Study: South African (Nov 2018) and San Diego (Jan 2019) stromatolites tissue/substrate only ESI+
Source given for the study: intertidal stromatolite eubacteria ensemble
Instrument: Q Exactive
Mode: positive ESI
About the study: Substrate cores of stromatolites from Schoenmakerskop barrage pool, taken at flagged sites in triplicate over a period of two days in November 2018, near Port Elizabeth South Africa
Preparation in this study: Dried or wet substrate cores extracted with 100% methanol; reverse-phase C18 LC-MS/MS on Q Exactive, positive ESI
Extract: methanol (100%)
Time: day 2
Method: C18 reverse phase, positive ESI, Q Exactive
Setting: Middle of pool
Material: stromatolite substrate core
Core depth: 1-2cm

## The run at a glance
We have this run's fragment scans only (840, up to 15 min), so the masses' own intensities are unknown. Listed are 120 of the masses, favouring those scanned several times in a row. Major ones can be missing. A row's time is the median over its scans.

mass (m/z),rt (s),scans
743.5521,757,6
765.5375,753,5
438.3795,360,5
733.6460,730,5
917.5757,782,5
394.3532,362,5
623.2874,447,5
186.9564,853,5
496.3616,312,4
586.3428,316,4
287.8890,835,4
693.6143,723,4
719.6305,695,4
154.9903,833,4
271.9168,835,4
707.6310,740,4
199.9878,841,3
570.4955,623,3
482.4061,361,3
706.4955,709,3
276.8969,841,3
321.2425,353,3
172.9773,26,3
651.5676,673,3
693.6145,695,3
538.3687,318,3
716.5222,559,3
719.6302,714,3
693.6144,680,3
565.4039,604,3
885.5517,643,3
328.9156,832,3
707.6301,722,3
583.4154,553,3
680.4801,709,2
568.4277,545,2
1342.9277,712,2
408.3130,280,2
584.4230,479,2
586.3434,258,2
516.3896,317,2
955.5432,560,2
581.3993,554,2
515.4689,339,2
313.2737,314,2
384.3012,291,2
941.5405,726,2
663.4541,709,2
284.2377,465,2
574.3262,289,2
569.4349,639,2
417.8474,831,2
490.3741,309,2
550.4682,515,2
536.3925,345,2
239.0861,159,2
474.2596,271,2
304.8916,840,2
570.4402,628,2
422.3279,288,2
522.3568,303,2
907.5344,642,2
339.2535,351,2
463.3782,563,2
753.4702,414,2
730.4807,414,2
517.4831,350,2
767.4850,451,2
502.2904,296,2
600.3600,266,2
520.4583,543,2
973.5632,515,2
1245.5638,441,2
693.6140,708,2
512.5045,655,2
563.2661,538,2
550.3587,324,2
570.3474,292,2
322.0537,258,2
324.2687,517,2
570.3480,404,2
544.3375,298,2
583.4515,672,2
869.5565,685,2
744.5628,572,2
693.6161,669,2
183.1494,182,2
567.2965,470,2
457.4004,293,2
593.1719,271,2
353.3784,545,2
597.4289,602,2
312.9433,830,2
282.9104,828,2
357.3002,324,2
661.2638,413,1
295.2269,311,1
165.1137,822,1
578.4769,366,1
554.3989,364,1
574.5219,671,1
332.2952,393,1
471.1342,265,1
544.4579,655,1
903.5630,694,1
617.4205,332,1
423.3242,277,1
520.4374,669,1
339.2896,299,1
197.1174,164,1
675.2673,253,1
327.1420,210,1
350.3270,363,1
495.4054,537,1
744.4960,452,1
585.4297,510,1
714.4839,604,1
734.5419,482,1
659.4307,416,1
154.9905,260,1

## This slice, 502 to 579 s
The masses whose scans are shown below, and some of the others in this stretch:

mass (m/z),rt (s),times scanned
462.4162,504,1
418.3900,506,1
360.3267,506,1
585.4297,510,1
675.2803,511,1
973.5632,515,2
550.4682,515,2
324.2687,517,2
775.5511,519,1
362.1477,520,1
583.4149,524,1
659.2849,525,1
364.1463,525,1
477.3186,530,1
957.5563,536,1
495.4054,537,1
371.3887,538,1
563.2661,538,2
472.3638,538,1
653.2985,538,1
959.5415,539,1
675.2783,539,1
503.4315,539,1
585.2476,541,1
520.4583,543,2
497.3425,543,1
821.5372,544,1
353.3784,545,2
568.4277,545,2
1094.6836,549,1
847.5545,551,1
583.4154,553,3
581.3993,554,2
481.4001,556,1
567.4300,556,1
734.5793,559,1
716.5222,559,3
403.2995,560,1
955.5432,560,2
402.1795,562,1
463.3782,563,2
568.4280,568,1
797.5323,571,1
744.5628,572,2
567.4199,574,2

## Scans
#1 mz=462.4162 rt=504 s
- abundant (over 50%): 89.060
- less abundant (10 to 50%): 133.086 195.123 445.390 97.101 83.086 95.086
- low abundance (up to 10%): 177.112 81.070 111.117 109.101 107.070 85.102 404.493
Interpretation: Tentatively 2-[2-[2-(2-octadec-9-enoxyethoxy)ethoxy]ethoxy]ethanol, CCCCCCCCC=CCCCCCCCCOCCOCCOCCOCCO or a related isomer (C26H52O5, [M+NH4]+). Class: Organooxygen compounds.
Fragment ions: m/z 445.390 C26H53O5+ (NH3 lost) | m/z 195.123 C8H19O5+ | m/z 111.117 C8H15+ | m/z 109.101 C8H13+ | m/z 107.070 C4H11O3+ | m/z 97.101 C7H13+ | m/z 95.086 C7H11+ | m/z 85.102 C6H13+ | m/z 83.086 C6H11+ | m/z 81.070 C6H9+

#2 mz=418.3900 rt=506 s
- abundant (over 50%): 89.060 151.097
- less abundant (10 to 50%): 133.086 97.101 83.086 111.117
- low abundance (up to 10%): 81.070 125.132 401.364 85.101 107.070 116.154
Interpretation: Ion C24H52NO4+, likely [M+NH4]+ of C24H48O4; structure open. Class: Organooxygen compounds.
Possible structures for C24H48O4 [M+NH4]+ (probability): 2-[2-[2-[(Z)-octadec-9-enoxy]ethoxy]ethoxy]ethanol, CCCCCCCCC=CCCCCCCCCOCCOCCOCCO 44% | something else 56%
Fragment ions: m/z 401.364 C24H49O4+ (NH3 lost) | m/z 151.097 C6H15O4+ | m/z 125.132 C9H17+ | m/z 111.117 C8H15+ | m/z 107.070 C4H11O3+ | m/z 97.101 C7H13+ | m/z 85.101 C6H13+ | m/z 83.086 C6H11+ | m/z 81.070 C6H9+

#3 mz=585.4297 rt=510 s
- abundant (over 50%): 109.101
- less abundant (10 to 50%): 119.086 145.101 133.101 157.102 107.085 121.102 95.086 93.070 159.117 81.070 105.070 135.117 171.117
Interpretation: Tentatively Antheraxanthin, CC(C=CC=C(C)C=CC1=C(C)CC(O)CC1(C)C)=CC=CC=C(C)C=CC=C(C)C=CC12OC1(C)CC(O)CC2(C)C or a related isomer (C40H56O3, [M+H]+). Class: Prenol lipids.
Fragment ions: m/z 171.117 C13H15+ | m/z 159.117 C12H15+ | m/z 157.102 C12H13+ | m/z 145.101 C11H13+ | m/z 135.117 C10H15+ | m/z 133.101 C10H13+ | m/z 121.102 C9H13+ | m/z 119.086 C9H11+ | m/z 109.101 C8H13+ | m/z 107.085 C8H11+ | m/z 105.070 C8H9+ | m/z 95.086 C7H11+ | m/z 93.070 C7H9+ | m/z 81.070 C6H9+

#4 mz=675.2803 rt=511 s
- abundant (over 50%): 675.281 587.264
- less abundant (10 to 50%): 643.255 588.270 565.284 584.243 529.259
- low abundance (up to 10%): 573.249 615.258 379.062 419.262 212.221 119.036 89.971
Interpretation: Ion C37H40N4NaO7+, likely [M+Na]+ of C37H40N4O7; structure open. Class: Tetrapyrroles and derivatives.
Fragment ions: m/z 675.281 C37H40N4NaO7+ precursor | m/z 643.255 C36H36N4NaO6+ (CH4O lost) | m/z 615.258 C35H36N4NaO5+ (C2H4O2 lost) | m/z 584.243 C36H35NNaO5+ (CH5N3O2 lost) | m/z 565.284 C34H37N4O4+ (C3H3NaO3 lost)

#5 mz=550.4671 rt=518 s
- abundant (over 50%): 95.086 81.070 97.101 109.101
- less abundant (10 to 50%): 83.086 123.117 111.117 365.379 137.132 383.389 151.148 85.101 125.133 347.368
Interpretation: Ion C30H64NO7+, likely [M+NH4]+ of C30H60O7; structure open. Class: Fatty Acyls.
Fragment ions: m/z 383.389 C25H51O2+ (C5H13NO5 lost) | m/z 151.148 C11H19+ | m/z 137.132 C10H17+ | m/z 125.133 C9H17+ | m/z 123.117 C9H15+ | m/z 111.117 C8H15+ | m/z 109.101 C8H13+ | m/z 97.101 C7H13+ | m/z 95.086 C7H11+ | m/z 85.101 C6H13+ | m/z 83.086 C6H11+ | m/z 81.070 C6H9+

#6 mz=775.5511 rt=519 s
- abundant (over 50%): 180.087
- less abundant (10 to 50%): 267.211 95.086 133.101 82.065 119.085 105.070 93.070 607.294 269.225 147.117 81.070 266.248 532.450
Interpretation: Fragments with one fitting formula: 147.117 C11H15+, 133.101 C10H13+, 119.085 C9H11+, 105.070 C8H9+, 95.086 C7H11+, 93.070 C7H9+, 82.065 C5H8N+, 81.070 C6H9+.

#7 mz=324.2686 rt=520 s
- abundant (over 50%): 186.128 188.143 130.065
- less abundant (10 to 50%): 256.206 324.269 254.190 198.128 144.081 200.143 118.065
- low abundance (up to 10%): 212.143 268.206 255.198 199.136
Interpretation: Ion formula C23H34N+; adduct and structure open.
Fragment ions: m/z 324.269 C23H34N+ precursor | m/z 268.206 C19H26N+ (C4H8 lost) | m/z 256.206 C18H26N+ (C5H8 lost) | m/z 254.190 C18H24N+ (C5H10 lost) | m/z 212.143 C15H18N+ (C8H16 lost) | m/z 200.143 C14H18N+ (C9H16 lost) | m/z 198.128 C14H16N+ (C9H18 lost) | m/z 188.143 C13H18N+ (C10H16 lost) | m/z 186.128 C13H16N+ (C10H18 lost) | m/z 144.081 C10H10N+ (C13H24 lost) | m/z 130.065 C9H8N+ (C14H26 lost) | m/z 118.065 C8H8N+

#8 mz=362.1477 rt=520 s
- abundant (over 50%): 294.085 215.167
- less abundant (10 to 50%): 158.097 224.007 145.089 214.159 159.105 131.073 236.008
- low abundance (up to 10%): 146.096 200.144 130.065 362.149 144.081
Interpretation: Losses from the precursor: C5H8 to 294.085. Fragments with one fitting formula: 158.097 C11H12N+, 146.096 C10H12N+, 144.081 C10H10N+, 130.065 C9H8N+.

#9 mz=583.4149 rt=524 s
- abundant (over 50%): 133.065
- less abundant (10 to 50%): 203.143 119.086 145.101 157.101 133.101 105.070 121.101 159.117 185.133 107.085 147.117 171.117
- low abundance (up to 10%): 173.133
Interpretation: Tentatively 4',4'-dihydroxyechinenone, CC(C=CC=C(C)C=CC1=C(C)C(=O)CCC1(C)C)=CC=CC=C(C)C=CC=C(C)C=CC1=C(C)C(O)(O)CCC1(C)C or a related isomer (C40H54O3, [M+H]+). Class: Prenol lipids.
Possible structures for C40H54O3 [M+H]+ (probability): 4',4'-dihydroxyechinenone, CC(C=CC=C(C)C=CC1=C(C)C(=O)CCC1(C)C)=CC=CC=C(C)C=CC=C(C)C=CC1=C(C)C(O)(O)CCC1(C)C 12% | CC(C=CC=C(C)C=CC=C(C)C=CC(O)C(C)(C)O)=CC=CC=C(C)C=CC=C(C)C=CC1=C(C)C(=O)CCC1(C)C 3% | something else 85%
Fragment ions: m/z 203.143 C14H19O+ | m/z 185.133 C14H17+ | m/z 173.133 C13H17+ | m/z 171.117 C13H15+ | m/z 159.117 C12H15+ | m/z 157.101 C12H13+ | m/z 147.117 C11H15+ | m/z 145.101 C11H13+ | m/z 133.101 C10H13+ | m/z 133.065 C9H9O+ | m/z 121.101 C9H13+ | m/z 119.086 C9H11+ | m/z 107.085 C8H11+ | m/z 105.070 C8H9+

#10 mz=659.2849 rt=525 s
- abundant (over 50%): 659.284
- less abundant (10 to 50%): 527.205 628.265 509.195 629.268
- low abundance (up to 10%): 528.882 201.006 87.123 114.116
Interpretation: Ion formula probably C37H40N4NaO6+. This scan alone may not settle the call.
Possible structures for C37H40N4O6 [M+Na]+ (probability): C=CC1=C(C)C2=CC3=NC(=C(CC(=O)OC)C4=NC(=CC5=NC(=CC1=N2)C(C)=C5CC)C(C)=C4C(=O)OC)C(CCC(=O)OC)C3C 12% | C=Cc1c2[nH]c(c1C)C=C1NC(=C3c4[nH]c(c(C)c4C(=O)C3C(=O)OC)C=c3[nH]c(c(C=O)c3CC)=C2)C(CCC(=O)OCC)C1C 12% | something else 76%
Fragment ions: m/z 659.284 C37H40N4NaO6+ precursor | m/z 628.265 C36H37N4NaO5+• | m/z 527.205 C31H28N4NaO3+ (C6H12O3 lost)

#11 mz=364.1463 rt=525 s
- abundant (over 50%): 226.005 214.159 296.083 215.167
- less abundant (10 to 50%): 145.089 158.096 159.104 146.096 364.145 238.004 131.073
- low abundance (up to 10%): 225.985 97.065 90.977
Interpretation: Losses from the precursor: C5H8 to 296.083. Fragments with one fitting formula: 158.096 C11H12N+, 146.096 C10H12N+. Formula candidates: C22H23NO2P+ 0.56; C23H23ClNO+ 0.43. The first would be C22H22NO2P as [M+H]+.

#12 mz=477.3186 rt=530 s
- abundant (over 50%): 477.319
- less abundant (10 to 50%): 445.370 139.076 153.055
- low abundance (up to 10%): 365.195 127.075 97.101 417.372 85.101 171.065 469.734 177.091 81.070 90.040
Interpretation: Ion C26H46NaO6+, likely [M+Na]+ of C26H46O6; structure open. This scan alone may not settle the call.
Fragment ions: m/z 477.319 C26H46NaO6+ precursor | m/z 365.195 C18H30NaO6+ (C8H16 lost) | m/z 177.091 C11H13O2+ | m/z 171.065 C8H11O4+ | m/z 153.055 C8H9O3+ | m/z 139.076 C8H11O2+ | m/z 127.075 C7H11O2+ | m/z 97.101 C7H13+ | m/z 85.101 C6H13+ | m/z 81.070 C6H9+

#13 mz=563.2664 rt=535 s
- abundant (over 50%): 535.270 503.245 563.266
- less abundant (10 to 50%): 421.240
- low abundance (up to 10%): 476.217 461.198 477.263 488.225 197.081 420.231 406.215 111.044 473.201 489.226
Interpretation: Ion formula probably C34H35N4O4+. Class: Tetrapyrroles and derivatives.
Possible structures for C34H34N4O4 [M+H]+ (probability): C=CC1=C(C)c2cc3[nH]c(cc4nc(cc5[nH]c(cc1n2)c(C)c5CCC(=O)O)C(CCOC=O)=C4C)c(C)c3C=C 20% | something else 80%
Fragment ions: m/z 563.266 C34H35N4O4+ precursor | m/z 535.270 C33H35N4O3+ (CO lost) | m/z 503.245 C32H31N4O2+ (C2H4O2 lost) | m/z 461.198 C29H25N4O2+ (C5H10O2 lost) | m/z 197.081 C10H13O4+ | m/z 111.044 C6H7O2+

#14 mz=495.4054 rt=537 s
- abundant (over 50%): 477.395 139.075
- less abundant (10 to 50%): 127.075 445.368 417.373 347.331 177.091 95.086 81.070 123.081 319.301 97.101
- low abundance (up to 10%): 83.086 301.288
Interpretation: Ion formula C30H55O5+; adduct and structure open.
Fragment ions: m/z 477.395 C30H53O4+ (H2O lost) | m/z 445.368 C29H49O3+ | m/z 417.373 C28H49O2+ (C2H6O3 lost) | m/z 347.331 C24H43O+ (C6H12O4 lost) | m/z 319.301 C22H39O+ (C8H16O4 lost) | m/z 301.288 C22H37+ (C8H18O5 lost) | m/z 177.091 C11H13O2+ | m/z 139.075 C8H11O2+ | m/z 127.075 C7H11O2+ | m/z 123.081 C8H11O+ | m/z 97.101 C7H13+ | m/z 95.086 C7H11+ | m/z 83.086 C6H11+ | m/z 81.070 C6H9+

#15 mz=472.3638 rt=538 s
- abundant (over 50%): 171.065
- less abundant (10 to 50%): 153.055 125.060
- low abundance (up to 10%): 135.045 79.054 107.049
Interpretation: Ion C26H50NO6+, likely [M+NH4]+ of C26H46O6; structure open.
Fragment ions: m/z 171.065 C8H11O4+ | m/z 153.055 C8H9O3+ | m/z 135.045 C8H7O2+ | m/z 125.060 C7H9O2+

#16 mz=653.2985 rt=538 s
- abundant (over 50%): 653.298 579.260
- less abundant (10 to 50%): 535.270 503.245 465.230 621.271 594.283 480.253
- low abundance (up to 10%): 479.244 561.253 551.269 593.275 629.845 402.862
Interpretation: Ion C37H41N4O7+, likely [M+H]+ of C37H40N4O7; structure open. Class: Tetrapyrroles and derivatives.
Possible structures for C37H40N4O7 [M+H]+ (probability): C=Cc1c(C)c2cc3nc(c4c5nc(cc6[nH]c(cc1[nH]2)c(C)c6CC)C(C)=C5C(=O)OC4(OC)C(=O)OC)C(CCC(=O)OC)C3C 27% | C=Cc1c2[nH]c(c1C)C=C1N=C(C(=C(O)C(=O)OC)C3=NC(=CC4=NC(=C2)C(C)=C4CC)C(C)=C3C(=O)OC)C(CCC(=O)OC)C1C 24% | CCC1=C(C=O)c2cc3[nH]c(cc4nc(c5c6[nH]c(cc1n2)c(C)c6C(=O)C5(OC)C(=O)OC)C(CCC(=O)OC)C4C)c(C)c3CC (in silico) 3% | something else 46%
Fragment ions: m/z 653.298 C37H41N4O7+ precursor | m/z 621.271 C36H37N4O6+ (CH4O lost) | m/z 593.275 C35H37N4O5+ (C2H4O2 lost) | m/z 579.260 C34H35N4O5+ (C3H6O2 lost) | m/z 480.253 C32H34NO3+ (C5H7N3O4 lost)

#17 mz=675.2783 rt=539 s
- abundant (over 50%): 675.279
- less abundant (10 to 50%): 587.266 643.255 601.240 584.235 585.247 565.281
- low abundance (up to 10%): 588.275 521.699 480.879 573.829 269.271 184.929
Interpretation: Appears at about the same time as scan 16, and together they fit one molecule, C37H40N4O7, as [M+H]+ there and [M+Na]+ here. The ion is then C37H40N4NaO7+.
Fragment ions: m/z 675.279 C37H40N4NaO7+ precursor | m/z 643.255 C36H36N4NaO6+ (CH4O lost) | m/z 601.240 C34H34N4NaO5+ (C3H6O2 lost) | m/z 588.275 C36H39NNaO5+ (CHN3O2 lost) | m/z 584.235 C31H35N3NaO7+ (C6H5N lost)

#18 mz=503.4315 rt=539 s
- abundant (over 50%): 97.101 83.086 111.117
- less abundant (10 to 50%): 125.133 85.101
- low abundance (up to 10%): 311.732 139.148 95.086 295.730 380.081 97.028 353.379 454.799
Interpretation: Ion formula C29H59O6+; adduct and structure open. Another ion of the same compound would help confirm this.
Fragment ions: m/z 353.379 C24H49O+ (C5H10O5 lost) | m/z 139.148 C10H19+ | m/z 125.133 C9H17+ | m/z 111.117 C8H15+ | m/z 97.101 C7H13+ | m/z 97.028 C5H5O2+ | m/z 95.086 C7H11+ | m/z 85.101 C6H13+ | m/z 83.086 C6H11+

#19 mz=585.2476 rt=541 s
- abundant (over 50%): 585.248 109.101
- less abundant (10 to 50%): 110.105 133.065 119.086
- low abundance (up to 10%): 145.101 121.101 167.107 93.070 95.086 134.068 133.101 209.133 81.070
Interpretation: Ion formula probably C34H34N4NaO4+. Class: Tetrapyrroles and derivatives. Another ion of the same compound would help confirm this.
Fragment ions: m/z 585.248 C34H34N4NaO4+ precursor | m/z 209.133 C16H17+ | m/z 167.107 C10H15O2+ | m/z 145.101 C11H13+ | m/z 133.101 C10H13+ | m/z 133.065 C9H9O+ | m/z 121.101 C9H13+ | m/z 119.086 C9H11+ | m/z 109.101 C8H13+ | m/z 95.086 C7H11+ | m/z 93.070 C7H9+ | m/z 81.070 C6H9+

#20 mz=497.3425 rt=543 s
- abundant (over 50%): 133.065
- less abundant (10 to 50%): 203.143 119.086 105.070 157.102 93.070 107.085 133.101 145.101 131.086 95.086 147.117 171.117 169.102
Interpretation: Tentatively CC(C=O)=CC=CC(C)=CC=CC(C)=CC=CC=C(C)C=CC=C(C)C=CC1=C(C)C(=O)CCC1(C)C or a related isomer (C35H44O2, [M+H]+). Class: Prenol lipids.
Possible structures (probability): CC(C=O)=CC=CC(C)=CC=CC(C)=CC=CC=C(C)C=CC=C(C)C=CC1=C(C)C(=O)CCC1(C)C as [M+H]+ 26% | CC(C=CC=C(C)C=CC(=O)C(C)(C)O)=CC=CC=C(C)C=CC=C(C)C=CC1=C(C)C(=O)CCC1(C)C as [M+H-H2O]+ 5% | CC(=O)C=CC=CC(C)=CC=CC(C)=CC=CC=C(C)C=CC=C(C)C=CC1=C(C)C(=O)CCC1(C)C as [M+H]+ (in silico) 5% | something else 64%
Fragment ions: m/z 203.143 C14H19O+ | m/z 171.117 C13H15+ | m/z 169.102 C13H13+ | m/z 157.102 C12H13+ | m/z 147.117 C11H15+ | m/z 145.101 C11H13+ | m/z 133.101 C10H13+ | m/z 133.065 C9H9O+ | m/z 131.086 C10H11+ | m/z 119.086 C9H11+ | m/z 107.085 C8H11+ | m/z 105.070 C8H9+ | m/z 95.086 C7H11+ | m/z 93.070 C7H9+

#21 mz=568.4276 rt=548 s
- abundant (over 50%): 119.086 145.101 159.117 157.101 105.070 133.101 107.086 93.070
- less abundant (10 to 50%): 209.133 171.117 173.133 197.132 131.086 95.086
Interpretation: Fragments with one fitting formula: 173.133 C13H17+, 171.117 C13H15+, 159.117 C12H15+, 157.101 C12H13+, 145.101 C11H13+, 133.101 C10H13+, 131.086 C10H11+, 119.086 C9H11+, 107.086 C8H11+, 105.070 C8H9+, 95.086 C7H11+, 93.070 C7H9+. Formula candidates: C36H59NO2P+ 0.14.

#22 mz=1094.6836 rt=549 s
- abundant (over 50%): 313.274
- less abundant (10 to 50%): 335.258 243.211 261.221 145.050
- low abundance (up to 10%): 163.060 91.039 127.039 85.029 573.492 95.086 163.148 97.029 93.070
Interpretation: Fragments with one fitting formula: 163.148 C12H19+, 127.039 C6H7O3+, 97.029 C5H5O2+, 95.086 C7H11+, 93.070 C7H9+, 91.039 C3H7O3+, 85.029 C4H5O2+.

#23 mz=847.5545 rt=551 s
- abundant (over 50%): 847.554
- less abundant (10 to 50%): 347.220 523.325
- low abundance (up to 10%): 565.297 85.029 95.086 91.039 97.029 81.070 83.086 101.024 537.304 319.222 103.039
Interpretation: Fragments with one fitting formula: 101.024 C4H5O3+, 97.029 C5H5O2+, 95.086 C7H11+, 91.039 C3H7O3+, 85.029 C4H5O2+, 83.086 C6H11+, 81.070 C6H9+.

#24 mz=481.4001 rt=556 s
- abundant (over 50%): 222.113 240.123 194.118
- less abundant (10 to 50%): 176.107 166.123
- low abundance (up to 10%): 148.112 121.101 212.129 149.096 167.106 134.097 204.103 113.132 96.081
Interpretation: Ion C28H53N2O4+, likely [M+NH4]+ of C28H49NO4; structure open.
Fragment ions: m/z 240.123 C12H18NO4+ | m/z 222.113 C12H16NO3+ | m/z 212.129 C11H18NO3+ | m/z 204.103 C12H14NO2+ | m/z 194.118 C11H16NO2+ | m/z 176.107 C11H14NO+ | m/z 167.106 C10H15O2+ | m/z 166.123 C10H16NO+ | m/z 149.096 C10H13O+ | m/z 148.112 C10H14N+ | m/z 134.097 C9H12N+ | m/z 121.101 C9H13+

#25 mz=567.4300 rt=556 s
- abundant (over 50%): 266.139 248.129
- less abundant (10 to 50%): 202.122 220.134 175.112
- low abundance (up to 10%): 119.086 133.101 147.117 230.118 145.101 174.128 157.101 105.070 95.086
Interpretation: Fragments with one fitting formula: 174.128 C12H16N+, 157.101 C12H13+, 147.117 C11H15+, 145.101 C11H13+, 133.101 C10H13+, 119.086 C9H11+, 105.070 C8H9+.

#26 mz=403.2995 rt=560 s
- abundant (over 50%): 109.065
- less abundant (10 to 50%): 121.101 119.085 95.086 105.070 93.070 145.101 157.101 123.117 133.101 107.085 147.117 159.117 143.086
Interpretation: Formula candidates: C29H39O+ 0.73; C21H43N2O3S+ 0.27. Under C29H39O+: fragments: 159.117 C12H15+, 157.101 C12H13+, 147.117 C11H15+, 145.101 C11H13+, 143.086 C11H11+, 133.101 C10H13+, 123.117 C9H15+, 121.101 C9H13+, 119.085 C9H11+, 109.065 C7H9O+, 107.085 C8H11+, 105.070 C8H9+, 95.086 C7H11+, 93.070 C7H9+.

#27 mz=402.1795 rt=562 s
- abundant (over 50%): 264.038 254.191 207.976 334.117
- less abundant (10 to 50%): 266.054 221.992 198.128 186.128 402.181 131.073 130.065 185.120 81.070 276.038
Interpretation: Losses from the precursor: C5H8 to 334.117. Fragments with one fitting formula: 130.065 C9H8N+, 81.070 C6H9+.

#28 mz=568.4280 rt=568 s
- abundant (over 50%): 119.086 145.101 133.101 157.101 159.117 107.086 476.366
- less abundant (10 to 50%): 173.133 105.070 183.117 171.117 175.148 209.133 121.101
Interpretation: Fragments with one fitting formula: 173.133 C13H17+, 171.117 C13H15+, 159.117 C12H15+, 157.101 C12H13+, 145.101 C11H13+, 133.101 C10H13+, 121.101 C9H13+, 119.086 C9H11+, 107.086 C8H11+, 105.070 C8H9+. Formula candidates: C36H59NO2P+ 0.13.

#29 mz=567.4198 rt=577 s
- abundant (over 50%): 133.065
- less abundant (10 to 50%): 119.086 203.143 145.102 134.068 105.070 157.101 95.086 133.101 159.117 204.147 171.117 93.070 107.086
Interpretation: Ion C40H55O2+, likely [M+H]+ of C40H54O2; structure open. Class: Prenol lipids.
Possible structures for C40H54O2 [M+H]+ (probability): 3'-Hydroxyechinenone, CC(C=CC=C(C)C=CC1=C(C)CC(O)CC1(C)C)=CC=CC=C(C)C=CC=C(C)C=CC1=C(C)C(=O)CCC1(C)C 17% | 4'-hydroxyechinenone, CC(C=CC=C(C)C=CC1=C(C)C(=O)CCC1(C)C)=CC=CC=C(C)C=CC=C(C)C=CC1=C(C)C(O)CCC1(C)C 10% | CC(C=CC=C(C)C=CC1=C(C)C(=O)CCC1(C)C)=CC=CC=C(C)C=CC=C(C)C=CC1=C(C)CCC(O)C1(C)C 4% | something else 69%
Fragment ions: m/z 203.143 C14H19O+ | m/z 171.117 C13H15+ | m/z 159.117 C12H15+ | m/z 157.101 C12H13+ | m/z 145.102 C11H13+ | m/z 133.101 C10H13+ | m/z 133.065 C9H9O+ | m/z 119.086 C9H11+ | m/z 107.086 C8H11+ | m/z 105.070 C8H9+ | m/z 95.086 C7H11+ | m/z 93.070 C7H9+

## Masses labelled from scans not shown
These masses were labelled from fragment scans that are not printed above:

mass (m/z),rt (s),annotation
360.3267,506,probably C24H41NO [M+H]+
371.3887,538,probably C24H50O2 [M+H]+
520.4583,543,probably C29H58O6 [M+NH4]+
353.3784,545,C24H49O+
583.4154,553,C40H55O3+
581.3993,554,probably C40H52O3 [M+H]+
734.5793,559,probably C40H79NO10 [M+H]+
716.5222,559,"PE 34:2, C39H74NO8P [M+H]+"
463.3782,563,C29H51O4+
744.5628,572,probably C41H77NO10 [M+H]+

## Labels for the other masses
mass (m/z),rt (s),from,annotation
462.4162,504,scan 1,"tentatively 2-[2-[2-(2-octadec-9-enoxyethoxy)ethoxy]ethoxy]ethanol or an isomer, C26H52O5 [M+NH4]+, usually a lab contaminant"
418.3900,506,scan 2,probably C24H48O4 [M+NH4]+
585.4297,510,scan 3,"tentatively Antheraxanthin or an isomer, C40H56O3 [M+H]+"
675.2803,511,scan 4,probably C37H40N4O7 [M+Na]+
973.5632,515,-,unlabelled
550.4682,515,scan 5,probably C30H60O7 [M+NH4]+
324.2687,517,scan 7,C23H34N+
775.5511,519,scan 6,unlabelled
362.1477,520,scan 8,unlabelled
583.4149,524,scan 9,"tentatively 4',4'-dihydroxyechinenone or an isomer, C40H54O3 [M+H]+"
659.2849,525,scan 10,tentatively C37H40N4NaO6+
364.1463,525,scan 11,unlabelled
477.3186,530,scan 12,probably C26H46O6 [M+Na]+
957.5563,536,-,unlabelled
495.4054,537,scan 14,C30H55O5+
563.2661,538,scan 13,tentatively C34H35N4O4+
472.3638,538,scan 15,probably C26H46O6 [M+NH4]+
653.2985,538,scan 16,probably C37H40N4O7 [M+H]+
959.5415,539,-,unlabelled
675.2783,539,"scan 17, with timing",probably [M+Na]+ of the molecule that gives 653.2985 (C37H40N4O7)
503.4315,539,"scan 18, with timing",probably [M+H]+ of the molecule that gives 520.4583 (C29H58O6)
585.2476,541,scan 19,tentatively C34H34N4NaO4+
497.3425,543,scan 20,"tentatively CC(C=O)=CC=CC(C)=CC=CC(C)=CC=CC=C(C)C=CC=C(C)C=CC1=C(C)C(=O)CCC1(C)C or an isomer, C35H44O2 [M+H]+"
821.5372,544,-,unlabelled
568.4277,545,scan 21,unlabelled
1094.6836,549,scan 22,unlabelled
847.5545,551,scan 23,unlabelled
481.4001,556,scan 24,probably C28H49NO4 [M+NH4]+
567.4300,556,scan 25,unlabelled
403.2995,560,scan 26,unlabelled
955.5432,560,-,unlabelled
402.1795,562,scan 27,unlabelled
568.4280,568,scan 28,unlabelled
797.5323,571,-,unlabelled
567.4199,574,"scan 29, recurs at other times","probably C40H54O2 [M+H]+ (perhaps background, or a peak's tail)"

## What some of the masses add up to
- At 538 s, 2 masses probably come from one molecule, C37H40N4O7: 653.2985 [M+H]+ and 675.2783 [M+Na]+.
- At 543 s, 2 masses probably come from one molecule, C29H58O6: 520.4583 [M+NH4]+ and 503.4315 [M+H]+.